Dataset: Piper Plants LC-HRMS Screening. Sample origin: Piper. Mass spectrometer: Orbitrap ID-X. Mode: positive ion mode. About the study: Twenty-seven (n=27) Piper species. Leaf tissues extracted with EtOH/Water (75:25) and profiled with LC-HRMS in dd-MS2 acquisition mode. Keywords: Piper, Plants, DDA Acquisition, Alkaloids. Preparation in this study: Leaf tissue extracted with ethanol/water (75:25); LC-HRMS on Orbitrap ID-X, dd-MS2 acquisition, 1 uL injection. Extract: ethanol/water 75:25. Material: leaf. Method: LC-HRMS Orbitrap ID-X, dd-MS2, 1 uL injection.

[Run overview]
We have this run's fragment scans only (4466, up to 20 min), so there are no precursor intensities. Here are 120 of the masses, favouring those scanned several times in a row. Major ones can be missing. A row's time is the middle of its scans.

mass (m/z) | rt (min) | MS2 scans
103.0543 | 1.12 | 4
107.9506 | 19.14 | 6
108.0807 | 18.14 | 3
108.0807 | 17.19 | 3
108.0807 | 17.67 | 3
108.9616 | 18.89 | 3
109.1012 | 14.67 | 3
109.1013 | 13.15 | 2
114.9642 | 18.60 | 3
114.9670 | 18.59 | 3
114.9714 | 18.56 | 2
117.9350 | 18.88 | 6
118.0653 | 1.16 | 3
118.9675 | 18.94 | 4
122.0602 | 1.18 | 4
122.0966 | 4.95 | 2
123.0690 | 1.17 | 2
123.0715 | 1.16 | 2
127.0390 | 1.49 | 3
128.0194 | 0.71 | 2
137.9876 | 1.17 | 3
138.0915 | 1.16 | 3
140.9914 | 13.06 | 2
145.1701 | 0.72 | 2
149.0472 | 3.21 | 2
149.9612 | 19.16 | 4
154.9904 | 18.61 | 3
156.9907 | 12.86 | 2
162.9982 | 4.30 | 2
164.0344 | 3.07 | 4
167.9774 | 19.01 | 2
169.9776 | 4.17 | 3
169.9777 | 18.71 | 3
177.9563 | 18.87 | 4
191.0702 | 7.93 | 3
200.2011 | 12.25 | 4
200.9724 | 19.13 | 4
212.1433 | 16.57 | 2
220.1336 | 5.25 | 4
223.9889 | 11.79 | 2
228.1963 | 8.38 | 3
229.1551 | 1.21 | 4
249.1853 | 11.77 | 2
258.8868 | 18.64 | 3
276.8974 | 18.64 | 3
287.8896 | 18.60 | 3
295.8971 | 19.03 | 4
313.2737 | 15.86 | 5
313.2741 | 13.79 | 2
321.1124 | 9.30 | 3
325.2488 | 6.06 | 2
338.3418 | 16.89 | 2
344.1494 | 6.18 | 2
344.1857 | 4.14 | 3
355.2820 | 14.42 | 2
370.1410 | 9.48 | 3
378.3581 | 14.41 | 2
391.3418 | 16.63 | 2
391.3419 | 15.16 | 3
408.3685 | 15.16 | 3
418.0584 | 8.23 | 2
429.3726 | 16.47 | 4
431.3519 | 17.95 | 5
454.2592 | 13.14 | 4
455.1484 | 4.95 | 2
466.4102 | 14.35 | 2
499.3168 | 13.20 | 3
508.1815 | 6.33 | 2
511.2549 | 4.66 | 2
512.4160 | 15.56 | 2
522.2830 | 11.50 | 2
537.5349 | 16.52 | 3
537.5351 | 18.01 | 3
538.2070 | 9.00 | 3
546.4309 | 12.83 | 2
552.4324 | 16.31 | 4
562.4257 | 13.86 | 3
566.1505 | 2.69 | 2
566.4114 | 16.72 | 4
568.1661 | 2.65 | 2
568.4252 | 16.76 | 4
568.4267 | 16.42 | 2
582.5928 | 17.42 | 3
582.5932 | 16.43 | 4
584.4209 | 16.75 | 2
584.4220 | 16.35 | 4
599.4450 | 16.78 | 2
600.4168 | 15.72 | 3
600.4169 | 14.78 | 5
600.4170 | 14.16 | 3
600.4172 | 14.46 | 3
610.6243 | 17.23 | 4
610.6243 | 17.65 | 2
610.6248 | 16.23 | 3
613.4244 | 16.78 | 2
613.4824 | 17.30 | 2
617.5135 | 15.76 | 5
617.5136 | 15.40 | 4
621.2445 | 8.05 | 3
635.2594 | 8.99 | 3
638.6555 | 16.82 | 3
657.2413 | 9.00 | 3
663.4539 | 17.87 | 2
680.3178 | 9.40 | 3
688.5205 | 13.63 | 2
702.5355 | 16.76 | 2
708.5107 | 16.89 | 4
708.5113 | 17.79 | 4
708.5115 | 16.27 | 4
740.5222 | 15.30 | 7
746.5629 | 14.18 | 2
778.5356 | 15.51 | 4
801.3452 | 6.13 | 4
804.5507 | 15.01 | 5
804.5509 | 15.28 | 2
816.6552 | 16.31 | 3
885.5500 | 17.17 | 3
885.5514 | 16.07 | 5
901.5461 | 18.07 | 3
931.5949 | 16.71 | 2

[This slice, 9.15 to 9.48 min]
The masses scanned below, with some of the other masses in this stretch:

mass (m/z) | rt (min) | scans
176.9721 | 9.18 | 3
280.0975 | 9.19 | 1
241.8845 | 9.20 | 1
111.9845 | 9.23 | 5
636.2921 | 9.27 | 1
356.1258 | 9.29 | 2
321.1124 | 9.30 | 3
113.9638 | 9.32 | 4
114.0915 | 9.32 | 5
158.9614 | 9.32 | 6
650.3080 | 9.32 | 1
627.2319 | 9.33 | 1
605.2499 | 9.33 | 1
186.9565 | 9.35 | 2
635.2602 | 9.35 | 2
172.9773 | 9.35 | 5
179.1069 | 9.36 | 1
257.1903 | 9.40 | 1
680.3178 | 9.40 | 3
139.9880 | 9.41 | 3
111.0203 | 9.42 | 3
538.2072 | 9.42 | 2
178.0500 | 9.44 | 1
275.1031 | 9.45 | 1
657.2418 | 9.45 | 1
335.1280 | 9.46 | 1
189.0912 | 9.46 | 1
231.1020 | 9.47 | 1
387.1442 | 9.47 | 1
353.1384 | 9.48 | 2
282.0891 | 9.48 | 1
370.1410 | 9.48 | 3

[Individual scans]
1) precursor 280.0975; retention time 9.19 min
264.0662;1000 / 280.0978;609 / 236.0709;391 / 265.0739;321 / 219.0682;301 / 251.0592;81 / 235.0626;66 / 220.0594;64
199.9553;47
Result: Likely formula C17H13NO3 ([M+H]+, ion C17H14NO3+). (p = 0.94).
Structure candidates for C17H13NO3 [M+H]+, most likely first: Aristolactam BII, COc1cc2c3c(cc4ccccc4c3c1OC)N=C2O 0.22; COc1cc2ccnc3c2c(c1OC)-c1cc(O)ccc1-3 0.07; COc1cc2ccnc3c2c(c1OC)-c1c(O)cccc1-3 0.04; something else 0.67
Fragment ions: 219.0682 = C15H9NO+•; 236.0709 = C15H10NO2+; 264.0662 = C16H10NO3+; 265.0739 = C16H11NO3+•; 280.0978 = C17H14NO3+ (precursor)

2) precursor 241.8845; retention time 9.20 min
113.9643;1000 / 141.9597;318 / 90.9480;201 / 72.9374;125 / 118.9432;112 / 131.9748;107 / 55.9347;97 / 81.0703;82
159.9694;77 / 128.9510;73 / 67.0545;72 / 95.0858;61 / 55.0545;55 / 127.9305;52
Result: Reads as inorganic or metal-containing ion. (p = 0.80)

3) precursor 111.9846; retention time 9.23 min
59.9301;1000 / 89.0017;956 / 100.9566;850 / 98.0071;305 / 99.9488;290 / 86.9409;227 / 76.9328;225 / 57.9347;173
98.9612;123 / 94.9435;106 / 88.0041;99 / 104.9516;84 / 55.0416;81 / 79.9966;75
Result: Reads as inorganic or metal-containing ion. (p = 0.80)

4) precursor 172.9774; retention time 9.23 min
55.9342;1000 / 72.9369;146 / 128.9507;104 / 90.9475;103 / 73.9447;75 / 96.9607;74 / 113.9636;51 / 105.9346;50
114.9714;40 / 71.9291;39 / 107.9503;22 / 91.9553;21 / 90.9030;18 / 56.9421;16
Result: Reads as inorganic or metal-containing ion. (p = 0.80)

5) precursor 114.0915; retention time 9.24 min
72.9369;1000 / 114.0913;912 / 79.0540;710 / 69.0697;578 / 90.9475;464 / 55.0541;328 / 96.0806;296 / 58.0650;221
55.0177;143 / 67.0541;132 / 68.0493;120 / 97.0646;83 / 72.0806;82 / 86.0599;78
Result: Likely formula C6H11NO ([M+H]+, ion C6H12NO+). (p = 0.79).
Structure candidates, most likely first: Caprolactam, OC1=NCCCCC1 as [M+H]+ 0.12; Aminocaproic acid, NCCCCCC(=O)O as [M+H-H2O]+ 0.04; Leucine, CC(C)CC(N)C(=O)O as [M+H-H2O]+ 0.04; 3-iminohexan-2-one, CCCC(=N)C(C)=O as [M+H]+ 0.03; something else 0.77
Fragment ions: 55.0177 = C3H3O+; 55.0541 = C4H7+; 58.0650 = C3H8N+; 67.0541 = C5H7+; 68.0493 = C4H6N+; 69.0697 = C5H9+; 72.0806 = C4H10N+; 79.0540 = C6H7+; 86.0599 = C4H8NO+; 96.0806 = C6H10N+; 97.0646 = C6H9O+; 114.0913 = C6H12NO+ (precursor)

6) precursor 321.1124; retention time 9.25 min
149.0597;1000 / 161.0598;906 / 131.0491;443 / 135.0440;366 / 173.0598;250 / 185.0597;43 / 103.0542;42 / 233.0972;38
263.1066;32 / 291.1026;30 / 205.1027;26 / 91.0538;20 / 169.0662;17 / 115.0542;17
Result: Ion formula C20H17O4+; adduct and structure open. (p = 0.99).
Fragment ions: 103.0542 = C8H7+; 131.0491 = C9H7O+; 135.0440 = C8H7O2+; 149.0597 = C9H9O2+; 161.0598 = C10H9O2+; 173.0598 = C11H9O2+; 185.0597 = C12H9O2+

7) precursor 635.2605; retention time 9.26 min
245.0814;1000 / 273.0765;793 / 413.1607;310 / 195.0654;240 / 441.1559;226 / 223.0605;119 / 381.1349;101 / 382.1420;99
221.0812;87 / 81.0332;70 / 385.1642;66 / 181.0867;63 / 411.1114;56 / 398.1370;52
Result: Tentative composition C34H39N2O10+. (p = 0.68).
Structure candidates for C34H38N2O10 [M+H]+, most likely first: Piplartine-dimer A, COc1cc(C2C(C(=O)N3CCC=CC3=O)C(c3cc(OC)c(OC)c(OC)c3)C2C(=O)N2CCC=CC2=O)cc(OC)c1OC 0.35; something else 0.65
Fragment ions: 81.0332 = C5H5O+; 181.0867 = C10H13O3+; 195.0654 = C10H11O4+; 221.0812 = C12H13O4+; 223.0605 = C11H11O5+; 245.0814 = C14H13O4+; 273.0765 = C15H13O5+; 381.1349 = C25H19NO3+•; 382.1420 = C25H20NO3+; 385.1642 = C22H25O6+; 398.1370 = C25H20NO4+; 413.1607 = C26H23NO4+•; 441.1559 = C27H23NO5+•

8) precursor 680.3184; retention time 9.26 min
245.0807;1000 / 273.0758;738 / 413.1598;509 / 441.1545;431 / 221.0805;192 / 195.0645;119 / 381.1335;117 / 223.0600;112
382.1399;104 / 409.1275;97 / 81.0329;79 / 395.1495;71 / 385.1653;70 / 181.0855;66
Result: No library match. Formula candidates: C36H46N3O10+ 0.11.

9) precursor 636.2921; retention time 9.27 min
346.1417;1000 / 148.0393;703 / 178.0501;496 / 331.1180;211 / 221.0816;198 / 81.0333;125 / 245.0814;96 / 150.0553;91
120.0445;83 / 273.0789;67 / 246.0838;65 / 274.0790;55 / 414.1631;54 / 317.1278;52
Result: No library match. Formula candidates: C34H42N3O9+ 0.08. By mass alone: 81.0333 C5H5O+.

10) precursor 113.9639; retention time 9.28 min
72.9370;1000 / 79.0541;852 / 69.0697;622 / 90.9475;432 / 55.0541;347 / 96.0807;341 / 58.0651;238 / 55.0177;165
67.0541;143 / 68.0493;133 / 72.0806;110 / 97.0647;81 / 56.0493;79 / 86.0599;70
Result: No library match. No formula scored well.

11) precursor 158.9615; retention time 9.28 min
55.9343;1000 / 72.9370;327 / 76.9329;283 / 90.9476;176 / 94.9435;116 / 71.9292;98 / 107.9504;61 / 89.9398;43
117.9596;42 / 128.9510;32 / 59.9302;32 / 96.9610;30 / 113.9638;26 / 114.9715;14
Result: Reads as salt cluster ion. (p = 0.80)

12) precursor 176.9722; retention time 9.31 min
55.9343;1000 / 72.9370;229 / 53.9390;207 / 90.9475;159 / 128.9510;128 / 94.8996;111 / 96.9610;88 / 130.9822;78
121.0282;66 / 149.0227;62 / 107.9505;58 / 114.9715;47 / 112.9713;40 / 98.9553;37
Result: Reads as inorganic or metal-containing ion. (p = 0.80)

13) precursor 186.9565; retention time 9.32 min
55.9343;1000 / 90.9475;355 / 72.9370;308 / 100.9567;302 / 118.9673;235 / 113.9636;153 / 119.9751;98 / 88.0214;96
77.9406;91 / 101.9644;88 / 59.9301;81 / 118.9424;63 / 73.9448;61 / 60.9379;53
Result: Reads as inorganic or metal-containing ion. (p = 0.80)

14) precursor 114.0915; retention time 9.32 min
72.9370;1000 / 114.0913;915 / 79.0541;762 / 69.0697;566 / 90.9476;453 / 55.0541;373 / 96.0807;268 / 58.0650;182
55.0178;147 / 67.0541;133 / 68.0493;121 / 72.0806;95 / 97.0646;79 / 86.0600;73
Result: Likely formula C6H11NO ([M+H]+, ion C6H12NO+). (p = 0.79).
Structure candidates, most likely first: Caprolactam, OC1=NCCCCC1 as [M+H]+ 0.12; Aminocaproic acid, NCCCCCC(=O)O as [M+H-H2O]+ 0.04; Leucine, CC(C)CC(N)C(=O)O as [M+H-H2O]+ 0.04; 3-iminohexan-2-one, CCCC(=N)C(C)=O as [M+H]+ 0.03; something else 0.77
Fragment ions: 55.0178 = C3H3O+; 55.0541 = C4H7+; 58.0650 = C3H8N+; 67.0541 = C5H7+; 68.0493 = C4H6N+; 69.0697 = C5H9+; 72.0806 = C4H10N+; 79.0541 = C6H7+; 86.0600 = C4H8NO+; 96.0807 = C6H10N+; 97.0646 = C6H9O+; 114.0913 = C6H12NO+ (precursor)

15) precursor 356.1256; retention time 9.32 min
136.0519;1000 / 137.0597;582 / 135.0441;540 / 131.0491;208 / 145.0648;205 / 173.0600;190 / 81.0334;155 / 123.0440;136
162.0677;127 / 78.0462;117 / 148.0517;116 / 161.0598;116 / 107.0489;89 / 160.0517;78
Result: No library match. Formula candidates: C16H23NO6P+ 0.67. Under C16H23NO6P+: fragments: 173.0600 C11H9O2+, 161.0598 C10H9O2+, 145.0648 C10H9O+, 137.0597 C8H9O2+, 135.0441 C8H7O2+, 131.0491 C9H7O+, 123.0440 C7H7O2+, 107.0489 C7H7O+, 81.0334 C5H5O+.

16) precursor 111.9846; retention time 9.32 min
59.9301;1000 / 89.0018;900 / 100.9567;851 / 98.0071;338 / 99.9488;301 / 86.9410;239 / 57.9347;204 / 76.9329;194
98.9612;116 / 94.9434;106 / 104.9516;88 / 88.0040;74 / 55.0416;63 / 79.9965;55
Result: Reads as inorganic or metal-containing ion. (p = 0.80)

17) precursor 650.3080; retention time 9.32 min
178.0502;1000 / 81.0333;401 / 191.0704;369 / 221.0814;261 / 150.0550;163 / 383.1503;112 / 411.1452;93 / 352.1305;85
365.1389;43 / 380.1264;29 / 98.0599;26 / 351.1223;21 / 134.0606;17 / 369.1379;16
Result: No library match. Formula candidates: C35H44N3O9+ 0.13. By mass alone: 81.0333 C5H5O+.

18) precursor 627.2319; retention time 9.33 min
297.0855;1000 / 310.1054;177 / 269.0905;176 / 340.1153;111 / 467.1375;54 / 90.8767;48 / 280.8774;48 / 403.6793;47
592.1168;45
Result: Likely formula C33H36N2O9 ([M+Na]+, ion C33H36N2NaO9+). (p = 0.94).
Structure candidates for C33H36N2O9 [M+Na]+, most likely first: COc1ccc(C2C(C(=O)N3CCC=CC3=O)C(c3cc(OC)c(OC)c(OC)c3)C2C(=O)N2CCC=CC2=O)cc1OC 0.25; COc1ccc(C2C(C(=O)N3CCC=CC3=O)C(C(=O)N3CCC=CC3=O)C2c2cc(OC)c(OC)c(OC)c2)cc1OC 0.14; something else 0.61
Fragment ions: 297.0855 = C16H13N2O4+; 310.1054 = C16H17NNaO4+; 340.1153 = C17H19NNaO5+

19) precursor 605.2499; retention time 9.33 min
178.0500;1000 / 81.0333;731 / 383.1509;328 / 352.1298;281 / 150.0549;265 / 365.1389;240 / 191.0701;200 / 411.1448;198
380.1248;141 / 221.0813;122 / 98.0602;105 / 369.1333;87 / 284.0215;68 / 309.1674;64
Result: Elutes with scan 18, and together they fit one molecule, C33H36N2O9, as [M+Na]+ there and [M+H]+ here. Tentatively COc1ccc(C2C(C(=O)N3CCC=CC3=O)C(C(=O)N3CCC=CC3=O)C2c2cc(OC)c(OC)c(OC)c2)cc1OC or a related isomer (C33H36N2O9, [M+H]+). (p = 0.50).
Structure candidates for C33H36N2O9 [M+H]+, most likely first: COc1ccc(C2C(C(=O)N3CCC=CC3=O)C(C(=O)N3CCC=CC3=O)C2c2cc(OC)c(OC)c(OC)c2)cc1OC 0.17; COc1ccc(C2C(C(=O)N3CCC=CC3=O)C(c3cc(OC)c(OC)c(OC)c3)C2C(=O)N2CCC=CC2=O)cc1OC 0.08; something else 0.75
Fragment ions: 81.0333 = C5H5O+; 98.0602 = C5H8NO+; 150.0549 = C8H8NO2+; 178.0500 = C9H8NO3+; 191.0701 = C11H11O3+; 221.0813 = C12H13O4+; 352.1298 = C21H20O5+•; 365.1389 = C22H21O5+; 369.1333 = C21H21O6+; 380.1248 = C22H20O6+•; 383.1509 = C25H21NO3+•; 411.1448 = C23H23O7+

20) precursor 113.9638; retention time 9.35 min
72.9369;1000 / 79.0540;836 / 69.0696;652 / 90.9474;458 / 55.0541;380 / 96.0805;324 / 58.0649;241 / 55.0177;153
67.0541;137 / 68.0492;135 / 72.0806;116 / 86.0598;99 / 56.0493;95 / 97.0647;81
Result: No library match. No formula scored well.

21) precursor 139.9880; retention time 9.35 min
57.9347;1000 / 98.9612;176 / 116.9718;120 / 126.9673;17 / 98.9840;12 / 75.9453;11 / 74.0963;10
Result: Reads as inorganic or metal-containing ion. (p = 0.80)

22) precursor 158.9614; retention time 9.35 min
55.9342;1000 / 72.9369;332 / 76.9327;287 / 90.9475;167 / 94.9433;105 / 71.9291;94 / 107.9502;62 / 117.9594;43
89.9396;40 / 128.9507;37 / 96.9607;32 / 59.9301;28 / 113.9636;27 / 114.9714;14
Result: Reads as salt cluster ion. (p = 0.80)

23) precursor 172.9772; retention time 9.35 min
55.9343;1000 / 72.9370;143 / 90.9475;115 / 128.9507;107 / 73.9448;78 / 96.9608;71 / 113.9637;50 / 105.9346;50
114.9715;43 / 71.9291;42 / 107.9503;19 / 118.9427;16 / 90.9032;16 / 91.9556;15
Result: Reads as inorganic or metal-containing ion. (p = 0.80)

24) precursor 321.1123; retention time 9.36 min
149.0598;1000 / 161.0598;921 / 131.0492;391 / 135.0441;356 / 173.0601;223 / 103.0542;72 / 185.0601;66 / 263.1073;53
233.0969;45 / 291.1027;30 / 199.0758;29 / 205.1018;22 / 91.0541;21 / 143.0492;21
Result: Ion formula C20H17O4+; adduct and structure open. (p = 0.99).
Fragment ions: 103.0542 = C8H7+; 131.0492 = C9H7O+; 135.0441 = C8H7O2+; 149.0598 = C9H9O2+; 161.0598 = C10H9O2+; 173.0601 = C11H9O2+; 185.0601 = C12H9O2+; 263.1073 = C18H15O2+

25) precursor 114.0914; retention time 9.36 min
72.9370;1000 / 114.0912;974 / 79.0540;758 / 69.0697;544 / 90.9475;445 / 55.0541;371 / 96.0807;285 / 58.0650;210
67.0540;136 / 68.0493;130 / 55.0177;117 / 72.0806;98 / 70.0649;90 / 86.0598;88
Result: Likely formula C6H11NO ([M+H]+, ion C6H12NO+). (p = 0.79).
Structure candidates, most likely first: Caprolactam, OC1=NCCCCC1 as [M+H]+ 0.12; Aminocaproic acid, NCCCCCC(=O)O as [M+H-H2O]+ 0.04; Leucine, CC(C)CC(N)C(=O)O as [M+H-H2O]+ 0.04; 3-iminohexan-2-one, CCCC(=N)C(C)=O as [M+H]+ 0.03; something else 0.77
Fragment ions: 55.0177 = C3H3O+; 55.0541 = C4H7+; 58.0650 = C3H8N+; 67.0540 = C5H7+; 68.0493 = C4H6N+; 69.0697 = C5H9+; 70.0649 = C4H8N+; 72.0806 = C4H10N+; 79.0540 = C6H7+; 86.0598 = C4H8NO+; 96.0807 = C6H10N+; 114.0912 = C6H12NO+ (precursor)

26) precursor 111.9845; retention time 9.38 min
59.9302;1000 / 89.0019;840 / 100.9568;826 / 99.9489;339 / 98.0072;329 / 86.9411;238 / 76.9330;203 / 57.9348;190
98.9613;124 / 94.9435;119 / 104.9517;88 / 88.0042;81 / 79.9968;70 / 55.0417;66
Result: Reads as inorganic or metal-containing ion. (p = 0.80)

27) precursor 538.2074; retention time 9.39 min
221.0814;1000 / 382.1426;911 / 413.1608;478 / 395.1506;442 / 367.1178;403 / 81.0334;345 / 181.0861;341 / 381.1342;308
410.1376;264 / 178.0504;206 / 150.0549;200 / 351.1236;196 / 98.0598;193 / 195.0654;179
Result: Likely formula C29H31NO9 ([M+H]+, ion C29H32NO9+). (p = 0.78).
Fragment ions: 81.0334 = C5H5O+; 98.0598 = C5H8NO+; 150.0549 = C8H8NO2+; 178.0504 = C9H8NO3+; 181.0861 = C10H13O3+; 195.0654 = C10H11O4+; 221.0814 = C12H13O4+; 351.1236 = C21H19O5+; 367.1178 = C21H19O6+; 381.1342 = C22H21O6+; 395.1506 = C26H21NO3+•; 410.1376 = C26H20NO4+; 413.1608 = C26H23NO4+•

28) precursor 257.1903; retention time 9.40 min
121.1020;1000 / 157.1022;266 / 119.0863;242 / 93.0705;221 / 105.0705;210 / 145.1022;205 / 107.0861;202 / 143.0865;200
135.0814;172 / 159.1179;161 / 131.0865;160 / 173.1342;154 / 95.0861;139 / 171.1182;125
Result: Ion formula C18H25O+; adduct and structure open. Another ion of the same compound would help confirm this. (p = 0.94).
Fragment ions: 93.0705 = C7H9+; 95.0861 = C7H11+; 105.0705 = C8H9+; 107.0861 = C8H11+; 119.0863 = C9H11+; 121.1020 = C9H13+

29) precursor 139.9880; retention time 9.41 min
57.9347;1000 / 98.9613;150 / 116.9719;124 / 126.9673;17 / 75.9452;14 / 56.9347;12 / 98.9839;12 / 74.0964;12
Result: Reads as inorganic or metal-containing ion. (p = 0.80)

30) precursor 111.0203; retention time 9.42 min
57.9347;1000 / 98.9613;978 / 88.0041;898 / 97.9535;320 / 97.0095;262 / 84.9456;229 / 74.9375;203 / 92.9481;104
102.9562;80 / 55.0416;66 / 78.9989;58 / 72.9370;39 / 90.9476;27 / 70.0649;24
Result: Reads as inorganic or metal-containing ion. (p = 0.80)

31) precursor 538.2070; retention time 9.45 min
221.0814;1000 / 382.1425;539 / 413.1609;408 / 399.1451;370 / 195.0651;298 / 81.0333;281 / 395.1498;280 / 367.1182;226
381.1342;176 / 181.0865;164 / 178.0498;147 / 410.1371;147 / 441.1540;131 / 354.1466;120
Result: Likely formula C29H31NO9 ([M+H]+, ion C29H32NO9+). (p = 0.77).
Fragment ions: 81.0333 = C5H5O+; 178.0498 = C9H8NO3+; 181.0865 = C10H13O3+; 195.0651 = C10H11O4+; 221.0814 = C12H13O4+; 354.1466 = C21H22O5+•; 367.1182 = C21H19O6+; 381.1342 = C22H21O6+; 395.1498 = C23H23O6+; 399.1451 = C25H21NO4+•; 410.1371 = C26H20NO4+; 413.1609 = C26H23NO4+•; 441.1540 = C24H25O8+

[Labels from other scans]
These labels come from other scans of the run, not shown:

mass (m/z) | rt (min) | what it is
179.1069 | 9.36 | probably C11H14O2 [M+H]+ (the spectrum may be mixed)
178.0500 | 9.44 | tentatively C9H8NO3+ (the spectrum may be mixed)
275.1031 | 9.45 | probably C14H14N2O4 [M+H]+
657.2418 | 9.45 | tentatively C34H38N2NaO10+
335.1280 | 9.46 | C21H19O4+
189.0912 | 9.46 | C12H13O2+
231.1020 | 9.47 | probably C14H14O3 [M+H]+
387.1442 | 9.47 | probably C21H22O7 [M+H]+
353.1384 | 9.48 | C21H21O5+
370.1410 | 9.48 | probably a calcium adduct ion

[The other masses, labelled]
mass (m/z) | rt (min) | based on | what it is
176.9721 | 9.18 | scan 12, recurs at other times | probably an inorganic or metal-containing ion (perhaps background, or a peak's tail)
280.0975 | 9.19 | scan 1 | probably C17H13NO3 [M+H]+
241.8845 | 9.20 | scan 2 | probably an inorganic or metal-containing ion
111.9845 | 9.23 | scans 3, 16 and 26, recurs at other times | probably an inorganic or metal-containing ion (perhaps background, or a peak's tail)
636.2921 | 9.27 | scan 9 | unknown
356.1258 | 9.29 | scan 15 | unknown
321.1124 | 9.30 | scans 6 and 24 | C20H17O4+
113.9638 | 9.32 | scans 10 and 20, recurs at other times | unknown (perhaps background, or a peak's tail)
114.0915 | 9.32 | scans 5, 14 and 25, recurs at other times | probably C6H11NO [M+H]+ (perhaps background, or a peak's tail)
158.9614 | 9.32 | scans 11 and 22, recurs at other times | probably a salt cluster ion (perhaps background, or a peak's tail)
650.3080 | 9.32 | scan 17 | unknown
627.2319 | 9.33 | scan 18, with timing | probably [M+Na]+ of the molecule that gives 605.2499 (C33H36N2O9)
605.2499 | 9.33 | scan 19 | tentatively COc1ccc(C2C(C(=O)N3CCC=CC3=O)C(C(=O)N3CCC=CC3=O)C2c2cc(OC)c(OC)c(OC)c2)cc1OC or an isomer, C33H36N2O9 [M+H]+
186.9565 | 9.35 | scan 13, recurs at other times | probably an inorganic or metal-containing ion (perhaps background, or a peak's tail)
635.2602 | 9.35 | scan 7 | tentatively C34H39N2O10+
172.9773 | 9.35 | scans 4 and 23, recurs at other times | probably an inorganic or metal-containing ion (perhaps background, or a peak's tail)
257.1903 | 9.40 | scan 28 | probably C18H25O+
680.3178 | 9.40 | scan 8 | unknown
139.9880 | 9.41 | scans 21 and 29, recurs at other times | probably an inorganic or metal-containing ion (perhaps background, or a peak's tail)
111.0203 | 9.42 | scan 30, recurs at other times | probably an inorganic or metal-containing ion (perhaps background, or a peak's tail)
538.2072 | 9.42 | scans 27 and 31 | probably C29H31NO9 [M+H]+
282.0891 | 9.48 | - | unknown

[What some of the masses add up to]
- At 9.33 min, 2 masses probably come from one molecule, tentatively COc1ccc(C2C(C(=O)N3CCC=CC3=O)C(C(=O)N3CCC=CC3=O)C2c2cc(OC)c(OC)c(OC)c2)cc1OC or an isomer (C33H36N2O9): 605.2499 [M+H]+ and 627.2319 [M+Na]+.